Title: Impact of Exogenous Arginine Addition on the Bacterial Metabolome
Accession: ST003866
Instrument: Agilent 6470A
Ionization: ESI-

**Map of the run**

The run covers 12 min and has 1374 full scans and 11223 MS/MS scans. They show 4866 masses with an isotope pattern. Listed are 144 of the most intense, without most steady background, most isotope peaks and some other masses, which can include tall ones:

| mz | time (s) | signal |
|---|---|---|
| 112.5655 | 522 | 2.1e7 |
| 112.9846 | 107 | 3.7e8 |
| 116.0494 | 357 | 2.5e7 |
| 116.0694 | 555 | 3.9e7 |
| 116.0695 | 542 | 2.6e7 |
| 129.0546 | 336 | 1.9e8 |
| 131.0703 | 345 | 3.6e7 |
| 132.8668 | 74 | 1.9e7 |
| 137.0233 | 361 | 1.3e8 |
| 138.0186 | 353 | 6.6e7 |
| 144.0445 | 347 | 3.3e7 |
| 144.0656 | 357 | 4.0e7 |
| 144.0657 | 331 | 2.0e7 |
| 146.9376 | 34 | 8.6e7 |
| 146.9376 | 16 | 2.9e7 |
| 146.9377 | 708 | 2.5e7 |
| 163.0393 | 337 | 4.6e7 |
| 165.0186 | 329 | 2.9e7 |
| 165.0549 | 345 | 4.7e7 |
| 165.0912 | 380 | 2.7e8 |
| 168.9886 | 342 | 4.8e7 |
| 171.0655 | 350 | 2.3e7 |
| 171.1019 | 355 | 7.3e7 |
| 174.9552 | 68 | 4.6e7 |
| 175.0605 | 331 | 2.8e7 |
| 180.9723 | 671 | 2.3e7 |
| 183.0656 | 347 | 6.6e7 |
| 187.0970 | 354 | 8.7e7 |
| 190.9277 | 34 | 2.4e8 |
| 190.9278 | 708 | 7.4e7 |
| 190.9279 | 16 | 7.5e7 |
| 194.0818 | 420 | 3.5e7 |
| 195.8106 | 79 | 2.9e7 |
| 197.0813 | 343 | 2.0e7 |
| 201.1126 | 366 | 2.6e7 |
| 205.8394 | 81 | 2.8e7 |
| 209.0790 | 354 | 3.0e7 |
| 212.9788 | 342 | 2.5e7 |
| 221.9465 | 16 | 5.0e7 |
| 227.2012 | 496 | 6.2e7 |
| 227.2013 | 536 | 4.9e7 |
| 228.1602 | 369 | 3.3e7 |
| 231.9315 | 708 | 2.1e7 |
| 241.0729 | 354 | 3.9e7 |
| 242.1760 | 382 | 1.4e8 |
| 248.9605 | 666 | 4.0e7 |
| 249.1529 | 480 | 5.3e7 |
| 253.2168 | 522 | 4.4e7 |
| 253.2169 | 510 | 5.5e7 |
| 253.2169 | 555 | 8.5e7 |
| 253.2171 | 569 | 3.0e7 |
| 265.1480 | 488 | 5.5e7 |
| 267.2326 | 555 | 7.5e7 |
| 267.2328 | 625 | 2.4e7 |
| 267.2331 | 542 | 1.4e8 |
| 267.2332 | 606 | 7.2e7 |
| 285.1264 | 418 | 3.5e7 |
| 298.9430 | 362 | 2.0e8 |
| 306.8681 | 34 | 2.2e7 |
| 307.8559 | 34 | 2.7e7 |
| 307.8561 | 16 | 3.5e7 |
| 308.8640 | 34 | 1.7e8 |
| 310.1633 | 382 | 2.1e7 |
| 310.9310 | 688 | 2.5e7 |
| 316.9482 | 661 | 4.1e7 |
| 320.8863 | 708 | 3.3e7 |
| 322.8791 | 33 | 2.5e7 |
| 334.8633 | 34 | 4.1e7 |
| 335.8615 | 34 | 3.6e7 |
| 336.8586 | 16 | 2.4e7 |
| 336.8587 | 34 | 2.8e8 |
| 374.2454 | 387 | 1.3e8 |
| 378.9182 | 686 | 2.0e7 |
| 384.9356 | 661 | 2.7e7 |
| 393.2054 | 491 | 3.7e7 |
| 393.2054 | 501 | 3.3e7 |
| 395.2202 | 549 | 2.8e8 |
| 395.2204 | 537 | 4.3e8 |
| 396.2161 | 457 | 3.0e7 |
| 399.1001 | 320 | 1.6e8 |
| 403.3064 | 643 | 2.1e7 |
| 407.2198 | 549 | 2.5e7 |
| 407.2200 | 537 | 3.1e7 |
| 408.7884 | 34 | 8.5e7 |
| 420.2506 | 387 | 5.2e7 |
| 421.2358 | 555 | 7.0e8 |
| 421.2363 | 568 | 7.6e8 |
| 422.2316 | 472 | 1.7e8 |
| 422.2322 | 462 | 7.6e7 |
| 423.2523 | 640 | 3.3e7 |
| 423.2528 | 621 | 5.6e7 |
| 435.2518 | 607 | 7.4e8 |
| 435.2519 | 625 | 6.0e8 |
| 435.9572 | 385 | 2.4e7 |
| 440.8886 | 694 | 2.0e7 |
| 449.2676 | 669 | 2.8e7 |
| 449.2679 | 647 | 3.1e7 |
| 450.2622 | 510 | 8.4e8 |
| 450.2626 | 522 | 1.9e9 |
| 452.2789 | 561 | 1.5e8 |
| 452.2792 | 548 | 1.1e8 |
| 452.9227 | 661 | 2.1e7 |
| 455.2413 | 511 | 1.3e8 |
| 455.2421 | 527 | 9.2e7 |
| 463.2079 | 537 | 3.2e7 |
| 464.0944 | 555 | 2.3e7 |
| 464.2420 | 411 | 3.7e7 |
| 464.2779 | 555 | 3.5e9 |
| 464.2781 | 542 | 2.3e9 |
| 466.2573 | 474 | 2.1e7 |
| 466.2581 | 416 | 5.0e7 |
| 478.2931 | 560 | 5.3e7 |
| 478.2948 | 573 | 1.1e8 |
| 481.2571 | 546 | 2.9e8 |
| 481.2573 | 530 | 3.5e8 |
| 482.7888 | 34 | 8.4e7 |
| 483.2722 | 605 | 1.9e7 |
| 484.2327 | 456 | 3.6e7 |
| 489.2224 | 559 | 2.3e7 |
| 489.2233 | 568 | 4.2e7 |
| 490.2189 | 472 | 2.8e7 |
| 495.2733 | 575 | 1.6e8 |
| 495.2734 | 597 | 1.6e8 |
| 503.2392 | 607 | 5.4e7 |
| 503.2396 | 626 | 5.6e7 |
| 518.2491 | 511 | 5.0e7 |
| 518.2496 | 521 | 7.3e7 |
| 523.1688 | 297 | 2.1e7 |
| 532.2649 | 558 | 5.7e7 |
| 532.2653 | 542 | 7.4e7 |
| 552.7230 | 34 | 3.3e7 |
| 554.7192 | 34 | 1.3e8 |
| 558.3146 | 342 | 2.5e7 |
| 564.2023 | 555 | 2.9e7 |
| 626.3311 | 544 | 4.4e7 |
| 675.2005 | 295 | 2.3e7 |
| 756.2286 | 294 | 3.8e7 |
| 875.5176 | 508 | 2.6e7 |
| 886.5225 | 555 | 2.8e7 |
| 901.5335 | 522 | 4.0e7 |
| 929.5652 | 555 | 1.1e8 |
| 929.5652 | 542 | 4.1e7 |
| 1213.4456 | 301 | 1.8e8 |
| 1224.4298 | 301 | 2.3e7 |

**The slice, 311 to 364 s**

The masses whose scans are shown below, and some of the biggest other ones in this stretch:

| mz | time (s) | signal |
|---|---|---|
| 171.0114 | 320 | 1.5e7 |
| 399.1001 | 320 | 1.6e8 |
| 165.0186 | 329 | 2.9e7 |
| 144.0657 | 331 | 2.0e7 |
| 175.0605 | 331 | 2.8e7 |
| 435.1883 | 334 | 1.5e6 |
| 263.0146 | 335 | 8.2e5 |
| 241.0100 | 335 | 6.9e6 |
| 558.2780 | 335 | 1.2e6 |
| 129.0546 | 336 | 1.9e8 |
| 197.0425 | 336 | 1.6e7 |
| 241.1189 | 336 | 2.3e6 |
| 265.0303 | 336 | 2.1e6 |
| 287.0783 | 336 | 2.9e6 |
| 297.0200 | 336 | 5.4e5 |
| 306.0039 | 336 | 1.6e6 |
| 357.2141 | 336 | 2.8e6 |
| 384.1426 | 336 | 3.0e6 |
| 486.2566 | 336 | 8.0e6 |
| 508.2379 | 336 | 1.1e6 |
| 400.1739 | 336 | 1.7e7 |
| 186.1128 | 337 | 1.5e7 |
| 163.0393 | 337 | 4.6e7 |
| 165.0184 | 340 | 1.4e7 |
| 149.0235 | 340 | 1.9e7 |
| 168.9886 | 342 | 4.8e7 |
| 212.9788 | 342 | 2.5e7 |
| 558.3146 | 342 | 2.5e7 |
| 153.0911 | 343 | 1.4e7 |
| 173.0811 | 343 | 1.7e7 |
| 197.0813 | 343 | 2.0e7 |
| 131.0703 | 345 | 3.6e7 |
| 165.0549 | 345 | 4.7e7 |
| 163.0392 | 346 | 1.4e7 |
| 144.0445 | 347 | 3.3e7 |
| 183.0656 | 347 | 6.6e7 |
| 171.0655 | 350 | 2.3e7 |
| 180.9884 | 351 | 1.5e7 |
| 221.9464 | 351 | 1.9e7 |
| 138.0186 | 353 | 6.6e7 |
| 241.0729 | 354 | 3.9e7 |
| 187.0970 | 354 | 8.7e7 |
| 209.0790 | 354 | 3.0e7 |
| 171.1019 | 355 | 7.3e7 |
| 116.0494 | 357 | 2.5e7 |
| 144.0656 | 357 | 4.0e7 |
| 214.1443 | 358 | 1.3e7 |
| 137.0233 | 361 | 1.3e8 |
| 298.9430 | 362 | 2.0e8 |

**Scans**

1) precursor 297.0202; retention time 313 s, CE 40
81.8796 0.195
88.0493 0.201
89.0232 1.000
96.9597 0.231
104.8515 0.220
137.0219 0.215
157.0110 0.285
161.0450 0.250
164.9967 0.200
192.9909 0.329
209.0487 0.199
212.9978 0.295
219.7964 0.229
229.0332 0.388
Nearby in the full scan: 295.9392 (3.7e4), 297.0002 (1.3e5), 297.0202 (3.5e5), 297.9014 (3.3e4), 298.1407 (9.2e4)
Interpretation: The ion is C8H7F6O5-. This ion alone may not settle the call. Estimated probability 0.95.
Peak assignments: 89.0232: C3H5O3-

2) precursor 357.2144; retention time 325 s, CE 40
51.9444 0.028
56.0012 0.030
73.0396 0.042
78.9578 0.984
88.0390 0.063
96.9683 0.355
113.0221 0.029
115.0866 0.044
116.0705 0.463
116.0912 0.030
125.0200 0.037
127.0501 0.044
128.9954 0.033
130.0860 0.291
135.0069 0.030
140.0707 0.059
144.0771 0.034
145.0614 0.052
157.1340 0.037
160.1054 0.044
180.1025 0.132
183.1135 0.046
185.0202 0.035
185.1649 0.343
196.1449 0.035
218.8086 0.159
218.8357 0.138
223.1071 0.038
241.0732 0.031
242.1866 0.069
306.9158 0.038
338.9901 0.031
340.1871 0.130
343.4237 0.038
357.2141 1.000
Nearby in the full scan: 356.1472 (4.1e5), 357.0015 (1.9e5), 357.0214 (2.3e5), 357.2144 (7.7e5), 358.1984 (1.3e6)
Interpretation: The ion is C16H29N4O5-. This scan alone may not settle the call. The spectrum may be mixed.

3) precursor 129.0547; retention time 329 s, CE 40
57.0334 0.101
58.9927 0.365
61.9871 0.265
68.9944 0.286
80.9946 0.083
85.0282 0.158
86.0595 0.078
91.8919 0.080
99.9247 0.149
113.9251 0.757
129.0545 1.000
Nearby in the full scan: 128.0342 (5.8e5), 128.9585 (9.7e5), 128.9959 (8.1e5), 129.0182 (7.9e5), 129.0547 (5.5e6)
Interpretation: The ion is C6H9O3-. This ion alone may not settle the call.

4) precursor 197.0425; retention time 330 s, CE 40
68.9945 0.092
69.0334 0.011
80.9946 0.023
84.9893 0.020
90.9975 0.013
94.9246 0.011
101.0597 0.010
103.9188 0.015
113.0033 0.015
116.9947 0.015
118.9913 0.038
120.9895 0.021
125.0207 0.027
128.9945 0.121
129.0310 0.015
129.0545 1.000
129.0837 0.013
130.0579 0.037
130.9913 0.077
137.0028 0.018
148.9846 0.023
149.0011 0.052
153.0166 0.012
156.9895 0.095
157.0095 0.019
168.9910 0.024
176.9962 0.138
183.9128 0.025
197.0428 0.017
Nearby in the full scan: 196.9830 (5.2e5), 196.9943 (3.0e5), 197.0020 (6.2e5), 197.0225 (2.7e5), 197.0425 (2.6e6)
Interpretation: The ion is C7H10NaO5-. This ion alone may not settle the call. Estimated probability 0.98.
Peak assignments: 197.0428: precursor; 129.0545: C6H9O3- loss of CHNaO2; 68.9945: CH2NaO2- loss of C6H8O3

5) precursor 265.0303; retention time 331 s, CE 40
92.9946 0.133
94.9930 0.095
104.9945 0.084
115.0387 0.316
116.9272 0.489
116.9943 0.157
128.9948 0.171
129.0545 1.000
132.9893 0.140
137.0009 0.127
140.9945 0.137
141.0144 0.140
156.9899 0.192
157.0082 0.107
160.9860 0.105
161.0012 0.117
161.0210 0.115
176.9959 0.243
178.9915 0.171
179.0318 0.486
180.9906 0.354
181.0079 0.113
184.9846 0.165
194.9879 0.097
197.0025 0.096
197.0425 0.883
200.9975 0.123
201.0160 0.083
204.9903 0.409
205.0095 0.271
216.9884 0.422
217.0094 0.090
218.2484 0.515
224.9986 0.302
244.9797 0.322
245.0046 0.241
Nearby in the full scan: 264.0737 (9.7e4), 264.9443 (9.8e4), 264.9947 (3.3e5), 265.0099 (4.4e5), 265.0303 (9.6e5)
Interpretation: No formula scored well. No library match. The spectrum may be mixed.

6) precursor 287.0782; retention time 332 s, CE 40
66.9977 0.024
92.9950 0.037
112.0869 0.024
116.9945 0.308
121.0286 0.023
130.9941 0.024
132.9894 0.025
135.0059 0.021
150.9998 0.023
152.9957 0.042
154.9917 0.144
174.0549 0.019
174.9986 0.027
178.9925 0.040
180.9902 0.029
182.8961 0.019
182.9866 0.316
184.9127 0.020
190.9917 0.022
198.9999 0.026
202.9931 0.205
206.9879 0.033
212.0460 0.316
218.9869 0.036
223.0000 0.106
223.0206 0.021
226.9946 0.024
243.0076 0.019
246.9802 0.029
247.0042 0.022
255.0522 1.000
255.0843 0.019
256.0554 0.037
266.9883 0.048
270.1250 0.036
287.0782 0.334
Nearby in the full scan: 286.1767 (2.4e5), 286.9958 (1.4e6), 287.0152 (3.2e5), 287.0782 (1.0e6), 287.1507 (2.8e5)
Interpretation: Best ion formula, uncertain: C13H11N4O4-. Estimated probability 0.56. The spectrum may be mixed.
Peak assignments: 287.0782: precursor; 255.0522: C12H7N4O3- loss of CH4O; 212.0460: C11H6N3O2- loss of C2H5NO2; 116.9945: C2HN2O4- loss of C11H10N2

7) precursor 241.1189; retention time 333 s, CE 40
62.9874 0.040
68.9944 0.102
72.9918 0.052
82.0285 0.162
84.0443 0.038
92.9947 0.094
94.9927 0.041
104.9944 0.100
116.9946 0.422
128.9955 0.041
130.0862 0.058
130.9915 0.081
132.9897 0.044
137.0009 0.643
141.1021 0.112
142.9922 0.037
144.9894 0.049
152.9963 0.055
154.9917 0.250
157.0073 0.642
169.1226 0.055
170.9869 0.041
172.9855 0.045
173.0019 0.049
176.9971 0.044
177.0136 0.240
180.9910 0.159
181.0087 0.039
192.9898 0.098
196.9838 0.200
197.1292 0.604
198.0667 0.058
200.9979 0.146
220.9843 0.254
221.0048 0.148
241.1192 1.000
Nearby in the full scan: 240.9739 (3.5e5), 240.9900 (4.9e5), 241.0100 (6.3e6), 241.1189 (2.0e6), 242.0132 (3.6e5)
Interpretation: C11H17N2O4-; most likely C11H18N2O4 as [M-H]-. No structure assigned. The spectrum may be mixed.

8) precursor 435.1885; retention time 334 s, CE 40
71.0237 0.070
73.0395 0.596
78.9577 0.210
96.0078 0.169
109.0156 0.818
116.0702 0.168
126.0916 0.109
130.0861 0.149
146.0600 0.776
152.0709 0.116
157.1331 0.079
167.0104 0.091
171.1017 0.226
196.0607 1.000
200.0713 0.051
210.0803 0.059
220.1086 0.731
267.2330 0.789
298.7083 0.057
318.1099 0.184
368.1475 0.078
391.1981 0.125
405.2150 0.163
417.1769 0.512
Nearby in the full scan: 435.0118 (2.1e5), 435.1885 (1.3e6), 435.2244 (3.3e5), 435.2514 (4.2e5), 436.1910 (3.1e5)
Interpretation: Losses from the precursor: H2O to 417.1769, CO2 to 391.1981. Formula candidates: C18H32N2O8P-, score 0.08. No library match.

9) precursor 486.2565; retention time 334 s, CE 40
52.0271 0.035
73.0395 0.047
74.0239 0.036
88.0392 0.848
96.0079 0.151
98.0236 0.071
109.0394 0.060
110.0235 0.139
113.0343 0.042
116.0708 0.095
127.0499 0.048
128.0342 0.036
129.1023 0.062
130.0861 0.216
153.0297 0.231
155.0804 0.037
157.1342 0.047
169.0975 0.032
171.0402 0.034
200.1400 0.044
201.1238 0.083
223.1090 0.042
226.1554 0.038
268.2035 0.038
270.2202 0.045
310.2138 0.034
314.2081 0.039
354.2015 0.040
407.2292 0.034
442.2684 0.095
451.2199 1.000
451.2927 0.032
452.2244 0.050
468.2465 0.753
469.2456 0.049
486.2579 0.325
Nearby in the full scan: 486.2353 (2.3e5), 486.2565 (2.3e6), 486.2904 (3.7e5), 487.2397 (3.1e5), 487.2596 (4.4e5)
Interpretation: C21H36N5O8-; most likely C21H37N5O8 as [M-H]-. No structure assigned. Estimated probability 0.98.
Peak assignments: 486.2579: precursor; 468.2465: C21H34N5O7- loss of H2O; 451.2199: C21H31N4O7- loss of H2O + NH3; 442.2684: C20H36N5O6- loss of CO2; 354.2015: C17H28N3O5- loss of C4H8N2O3; 270.2202: C19H28N-; 201.1238: C9H17N2O3-; 200.1400: C9H18N3O2-; 157.1342: C8H17N2O-; 153.0297: C6H5N2O3-; 130.0861: C6H12NO2-; 129.1023: C6H13N2O-; 127.0499: C5H7N2O2-; 116.0708: C5H10NO2-; 113.0343: C4H5N2O2-; 110.0235: C5H4NO2-; 109.0394: C5H5N2O-; 98.0236: C4H4NO2-; 96.0079: C4H2NO2-; 88.0392: C3H6NO2-; 73.0395: C2H5N2O-

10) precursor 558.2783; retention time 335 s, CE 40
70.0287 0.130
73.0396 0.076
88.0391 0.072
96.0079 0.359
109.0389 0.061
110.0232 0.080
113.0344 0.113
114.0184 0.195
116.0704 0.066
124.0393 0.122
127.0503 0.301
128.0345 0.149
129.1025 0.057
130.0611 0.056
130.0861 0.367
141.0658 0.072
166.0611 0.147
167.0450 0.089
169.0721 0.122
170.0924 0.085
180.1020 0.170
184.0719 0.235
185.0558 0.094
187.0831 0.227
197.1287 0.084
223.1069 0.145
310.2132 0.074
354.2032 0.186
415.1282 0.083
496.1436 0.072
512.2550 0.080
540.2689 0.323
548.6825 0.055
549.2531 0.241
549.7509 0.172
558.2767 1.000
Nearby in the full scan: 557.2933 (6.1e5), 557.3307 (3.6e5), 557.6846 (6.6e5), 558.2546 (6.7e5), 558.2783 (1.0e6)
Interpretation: Losses from the precursor: H2O to 540.2689. Formula candidates: C29H40N3O8-, score 0.10. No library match. The spectrum may be mixed.

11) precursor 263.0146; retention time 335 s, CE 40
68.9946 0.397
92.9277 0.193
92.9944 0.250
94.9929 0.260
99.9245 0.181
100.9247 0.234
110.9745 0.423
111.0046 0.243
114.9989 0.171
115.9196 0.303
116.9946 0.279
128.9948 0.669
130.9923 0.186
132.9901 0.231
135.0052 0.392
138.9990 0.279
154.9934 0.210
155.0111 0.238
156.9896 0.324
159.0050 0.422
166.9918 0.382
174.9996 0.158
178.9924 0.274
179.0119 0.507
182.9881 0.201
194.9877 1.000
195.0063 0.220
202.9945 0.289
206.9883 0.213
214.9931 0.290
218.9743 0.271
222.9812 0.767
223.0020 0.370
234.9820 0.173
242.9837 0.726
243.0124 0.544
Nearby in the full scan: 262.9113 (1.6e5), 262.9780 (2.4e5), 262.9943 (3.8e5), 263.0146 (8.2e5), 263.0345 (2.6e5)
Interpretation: No formula scored well. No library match. The spectrum may be mixed.

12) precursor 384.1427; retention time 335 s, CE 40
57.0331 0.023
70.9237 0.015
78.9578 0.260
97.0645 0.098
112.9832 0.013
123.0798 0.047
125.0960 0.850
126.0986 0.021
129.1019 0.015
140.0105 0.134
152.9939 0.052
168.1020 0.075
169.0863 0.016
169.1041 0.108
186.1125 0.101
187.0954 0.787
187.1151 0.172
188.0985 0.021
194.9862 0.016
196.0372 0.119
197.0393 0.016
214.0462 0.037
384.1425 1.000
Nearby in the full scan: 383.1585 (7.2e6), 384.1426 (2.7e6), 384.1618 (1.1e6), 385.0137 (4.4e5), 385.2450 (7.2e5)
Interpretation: A weak lead: LPE 9:1;O2, C14H28NO9P, [M-H]-. Estimated probability 0.79.
Peak assignments: 384.1425: precursor; 214.0462: C5H13NO6P- loss of C9H14O3; 187.0954: C9H15O4- loss of C5H12NO5P; 186.1125: C9H16NO3- loss of C5H11O6P; 168.1020: C9H14NO2-; 152.9939: C3H6O5P-; 140.0105: C2H7NO4P-; 125.0960: C8H13O-; 123.0798: C8H11O-; 97.0645: C6H9O-; 78.9578: O3P-

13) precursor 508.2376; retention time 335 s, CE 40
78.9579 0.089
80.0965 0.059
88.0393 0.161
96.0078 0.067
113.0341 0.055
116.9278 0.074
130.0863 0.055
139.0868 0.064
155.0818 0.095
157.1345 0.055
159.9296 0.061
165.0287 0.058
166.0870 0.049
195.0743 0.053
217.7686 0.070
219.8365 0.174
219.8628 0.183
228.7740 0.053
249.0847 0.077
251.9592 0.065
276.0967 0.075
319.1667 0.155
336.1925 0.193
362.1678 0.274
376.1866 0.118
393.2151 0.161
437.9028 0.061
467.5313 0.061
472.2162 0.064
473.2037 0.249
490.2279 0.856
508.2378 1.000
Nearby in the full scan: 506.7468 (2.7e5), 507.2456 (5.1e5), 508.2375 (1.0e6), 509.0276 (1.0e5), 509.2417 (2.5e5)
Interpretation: Elutes with scan 9, and the two masses fit one molecule, C21H37N5O8, as [M-H]- there and [M+Na-2H]- here. That would make the ion C21H35N5NaO8-.
Peak assignments: 508.2378: precursor; 490.2279: C21H33N5NaO7- loss of H2O; 166.0870: C9H12NO2-; 157.1345: C8H17N2O-; 139.0868: C7H11N2O-; 130.0863: C6H12NO2-; 88.0393: C3H6NO2-

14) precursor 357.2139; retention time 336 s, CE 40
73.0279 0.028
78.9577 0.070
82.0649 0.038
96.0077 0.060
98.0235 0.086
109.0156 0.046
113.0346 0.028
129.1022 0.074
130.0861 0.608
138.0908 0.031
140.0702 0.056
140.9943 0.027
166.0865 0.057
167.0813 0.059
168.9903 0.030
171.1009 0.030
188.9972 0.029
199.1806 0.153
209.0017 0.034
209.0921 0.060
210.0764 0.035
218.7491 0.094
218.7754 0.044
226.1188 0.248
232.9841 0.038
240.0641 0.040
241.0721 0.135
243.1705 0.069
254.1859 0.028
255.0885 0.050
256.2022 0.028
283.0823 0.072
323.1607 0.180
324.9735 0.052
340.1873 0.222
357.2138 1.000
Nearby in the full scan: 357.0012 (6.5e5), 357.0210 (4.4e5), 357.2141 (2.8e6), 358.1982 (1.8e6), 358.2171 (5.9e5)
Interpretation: [M-H]- of C16H30N4O5; a weak lead is Asn-Ile-Leu, CCC(C)C(NC(=O)C(N)CC(N)=O)C(=O)NC(CC(C)C)C(=O)O or something close to it. Estimated probability 0.50.
Peak assignments: 357.2138: precursor; 340.1873: C16H26N3O5- loss of NH3; 256.2022: C13H26N3O2- loss of C3H3NO3; 254.1859: C13H24N3O2- loss of C3H5NO3; 243.1705: C12H23N2O3- loss of C4H6N2O2; 226.1188: C10H16N3O3- loss of C6H13NO2; 210.0764: C10H12NO4- loss of C6H17N3O; 209.0921: C10H13N2O3- loss of C6H16N2O2; 199.1806: C11H23N2O- loss of C5H6N2O4; 171.1009: C9H15O3- loss of C7H14N4O2; 167.0813: C8H11N2O2- loss of C8H18N2O3; 166.0865: C9H12NO2- loss of C7H17N3O3; 140.9943: C4HN2O4-; 140.0702: C7H10NO2-; 138.0908: C8H12NO-; 130.0861: C6H12NO2-; 129.1022: C6H13N2O-; 113.0346: C4H5N2O2-; 98.0235: C4H4NO2-; 96.0077: C4H2NO2-; 82.0649: C5H8N-; 73.0279: C3H5O2-

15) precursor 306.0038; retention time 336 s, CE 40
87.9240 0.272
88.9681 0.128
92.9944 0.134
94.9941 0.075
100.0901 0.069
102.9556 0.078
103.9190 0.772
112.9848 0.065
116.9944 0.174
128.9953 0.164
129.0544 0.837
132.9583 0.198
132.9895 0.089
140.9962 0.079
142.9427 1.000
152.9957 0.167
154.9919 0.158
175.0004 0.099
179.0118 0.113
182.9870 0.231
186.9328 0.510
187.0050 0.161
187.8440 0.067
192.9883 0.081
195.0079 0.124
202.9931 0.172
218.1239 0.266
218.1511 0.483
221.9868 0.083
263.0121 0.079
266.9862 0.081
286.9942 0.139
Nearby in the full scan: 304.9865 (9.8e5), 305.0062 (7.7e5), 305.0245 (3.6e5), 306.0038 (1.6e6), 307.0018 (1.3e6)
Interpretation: Likely iron adduct ion: FeC10H13NO5Na-. Estimated probability 0.57.

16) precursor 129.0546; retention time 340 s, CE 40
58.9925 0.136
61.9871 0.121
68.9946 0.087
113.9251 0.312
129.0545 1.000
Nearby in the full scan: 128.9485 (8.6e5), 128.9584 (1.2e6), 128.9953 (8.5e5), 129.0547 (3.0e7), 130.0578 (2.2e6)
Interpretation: Best ion formula, uncertain: C6H9O3-. This ion alone may not settle the call.

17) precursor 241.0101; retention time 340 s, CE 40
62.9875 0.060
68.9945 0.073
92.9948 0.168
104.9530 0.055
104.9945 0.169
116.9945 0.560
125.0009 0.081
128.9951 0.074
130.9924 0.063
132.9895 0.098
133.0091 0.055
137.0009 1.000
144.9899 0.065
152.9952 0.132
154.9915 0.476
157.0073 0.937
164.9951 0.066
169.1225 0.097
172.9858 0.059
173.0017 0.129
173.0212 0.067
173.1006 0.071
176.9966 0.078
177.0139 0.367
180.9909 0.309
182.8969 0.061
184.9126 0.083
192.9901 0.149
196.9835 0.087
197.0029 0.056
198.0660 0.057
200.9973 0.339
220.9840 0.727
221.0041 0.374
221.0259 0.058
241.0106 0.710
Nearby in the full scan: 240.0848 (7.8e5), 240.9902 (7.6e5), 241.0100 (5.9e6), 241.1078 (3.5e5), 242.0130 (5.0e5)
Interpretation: The ion is C6H4F7O2-. Estimated probability 1.00.
Peak assignments: 241.0106: precursor; 221.0041: C6H3F6O2- loss of HF; 197.0029: C4H3F6O2- loss of C2HF; 196.9835: C4F7O- loss of C2H4O; 192.9901: C5F7- loss of CH4O2; 177.0139: C5H3F6- loss of CHFO2; 176.9966: C4H2F5O2- loss of C2H2F2; 173.0017: C5H2F5O- loss of CH2F2O; 164.9951: C3H2F5O2- loss of C3H2F2; 157.0073: C5H2F5- loss of CH2F2O2; 144.9899: C3HF4O2- loss of C3H3F3; 133.0091: C3H2F5- loss of C3H2F2O2; 132.9895: C2HF4O2- loss of C4H3F3; 116.9945: C5F3-; 104.9945: C4F3-; 92.9948: C3F3- loss of C3H4F4O2; 68.9945: CF3- loss of C5H4F4O2; 62.9875: CFO2- loss of C5H4F6

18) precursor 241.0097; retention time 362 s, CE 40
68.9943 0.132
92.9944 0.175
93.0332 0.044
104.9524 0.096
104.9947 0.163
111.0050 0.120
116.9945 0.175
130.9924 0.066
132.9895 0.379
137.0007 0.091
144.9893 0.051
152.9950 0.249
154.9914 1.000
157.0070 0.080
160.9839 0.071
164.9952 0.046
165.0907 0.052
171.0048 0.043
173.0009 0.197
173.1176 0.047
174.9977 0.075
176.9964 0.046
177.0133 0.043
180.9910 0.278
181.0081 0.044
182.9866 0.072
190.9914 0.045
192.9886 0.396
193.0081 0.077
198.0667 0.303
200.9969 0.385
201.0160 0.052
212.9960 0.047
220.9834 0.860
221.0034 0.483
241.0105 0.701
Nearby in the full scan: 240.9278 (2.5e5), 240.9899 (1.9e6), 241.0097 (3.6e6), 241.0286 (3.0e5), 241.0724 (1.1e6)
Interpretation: The ion is C6H4F7O2-. Estimated probability 0.97.
Peak assignments: 241.0105: precursor; 221.0034: C6H3F6O2- loss of HF; 193.0081: C5H3F6O- loss of CHFO; 192.9886: C5F7- loss of CH4O2; 190.9914: C5HF6O- loss of CH3FO; 182.9866: C3HF6O2- loss of C3H3F; 181.0081: C4H3F6O- loss of C2HFO; 177.0133: C5H3F6- loss of CHFO2; 176.9964: C4H2F5O2- loss of C2H2F2; 174.9977: C5HF6- loss of CH3FO2; 173.0009: C5H2F5O- loss of CH2F2O; 164.9952: C3H2F5O2- loss of C3H2F2; 157.0070: C5H2F5- loss of CH2F2O2; 144.9893: C3HF4O2- loss of C3H3F3; 132.9895: C2HF4O2- loss of C4H3F3; 116.9945: C5F3-; 104.9947: C4F3-; 92.9944: C3F3- loss of C3H4F4O2; 68.9943: CF3- loss of C5H4F4O2

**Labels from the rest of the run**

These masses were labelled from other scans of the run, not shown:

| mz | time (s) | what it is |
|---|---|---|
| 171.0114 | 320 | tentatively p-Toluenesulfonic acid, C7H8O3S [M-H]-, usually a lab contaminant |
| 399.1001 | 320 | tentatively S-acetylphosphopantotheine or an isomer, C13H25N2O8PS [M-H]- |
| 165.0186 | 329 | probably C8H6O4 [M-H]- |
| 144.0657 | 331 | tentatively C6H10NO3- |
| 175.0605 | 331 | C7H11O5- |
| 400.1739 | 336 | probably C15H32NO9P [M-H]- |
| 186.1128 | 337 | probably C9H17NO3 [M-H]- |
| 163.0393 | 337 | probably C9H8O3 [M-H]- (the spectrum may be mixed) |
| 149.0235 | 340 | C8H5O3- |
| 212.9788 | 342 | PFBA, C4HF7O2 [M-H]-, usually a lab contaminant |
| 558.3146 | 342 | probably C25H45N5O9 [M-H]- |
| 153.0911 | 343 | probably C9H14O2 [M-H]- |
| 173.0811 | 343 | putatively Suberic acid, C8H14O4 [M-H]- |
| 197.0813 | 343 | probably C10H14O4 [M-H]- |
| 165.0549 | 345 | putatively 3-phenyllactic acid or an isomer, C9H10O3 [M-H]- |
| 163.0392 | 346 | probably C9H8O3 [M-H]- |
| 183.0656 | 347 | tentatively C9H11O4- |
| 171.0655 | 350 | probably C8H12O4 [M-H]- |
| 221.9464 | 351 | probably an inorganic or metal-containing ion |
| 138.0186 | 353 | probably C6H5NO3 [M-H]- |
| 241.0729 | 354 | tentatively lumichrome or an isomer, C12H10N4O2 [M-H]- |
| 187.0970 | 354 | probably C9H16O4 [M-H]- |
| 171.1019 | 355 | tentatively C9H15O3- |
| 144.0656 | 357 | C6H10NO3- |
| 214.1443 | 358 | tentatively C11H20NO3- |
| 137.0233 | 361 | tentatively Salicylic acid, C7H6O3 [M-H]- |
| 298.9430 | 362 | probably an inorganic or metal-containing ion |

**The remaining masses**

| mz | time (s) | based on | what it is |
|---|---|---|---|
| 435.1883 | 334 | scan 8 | not assigned |
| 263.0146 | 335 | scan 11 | not assigned |
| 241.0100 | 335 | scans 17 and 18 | C6H4F7O2- |
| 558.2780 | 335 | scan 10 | not assigned |
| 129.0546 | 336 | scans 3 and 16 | probably C6H9O3- |
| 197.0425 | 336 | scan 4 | probably C7H10NaO5- |
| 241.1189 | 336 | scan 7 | probably C11H18N2O4 [M-H]- (the spectrum may be mixed) |
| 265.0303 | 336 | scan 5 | not assigned |
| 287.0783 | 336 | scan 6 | tentatively C13H11N4O4- (the spectrum may be mixed) |
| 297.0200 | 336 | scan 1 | probably C8H7F6O5- |
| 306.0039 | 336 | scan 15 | probably an iron adduct ion |
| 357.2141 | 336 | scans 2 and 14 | tentatively Asn-Ile-Leu or an isomer, C16H30N4O5 [M-H]- |
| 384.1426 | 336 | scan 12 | tentatively LPE 9:1;O2, C14H28NO9P [M-H]- |
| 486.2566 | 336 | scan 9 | probably C21H37N5O8 [M-H]- |
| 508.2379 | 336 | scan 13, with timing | probably [M+Na-2H]- of the molecule that gives 486.2566 (C21H37N5O8) |
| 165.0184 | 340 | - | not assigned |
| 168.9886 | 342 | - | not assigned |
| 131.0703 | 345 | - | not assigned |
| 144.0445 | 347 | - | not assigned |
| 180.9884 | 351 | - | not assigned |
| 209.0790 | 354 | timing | probably [M+Na-2H]- of the molecule that gives 187.0970 (C9H16O4) |
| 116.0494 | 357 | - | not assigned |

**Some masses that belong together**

- At 336 s, 2 masses probably come from one molecule, C21H37N5O8: 486.2566 [M-H]- and 508.2379 [M+Na-2H]-.
- At 354 s, 2 masses probably come from one molecule, C9H16O4: 187.0970 [M-H]- and 209.0790 [M+Na-2H]-.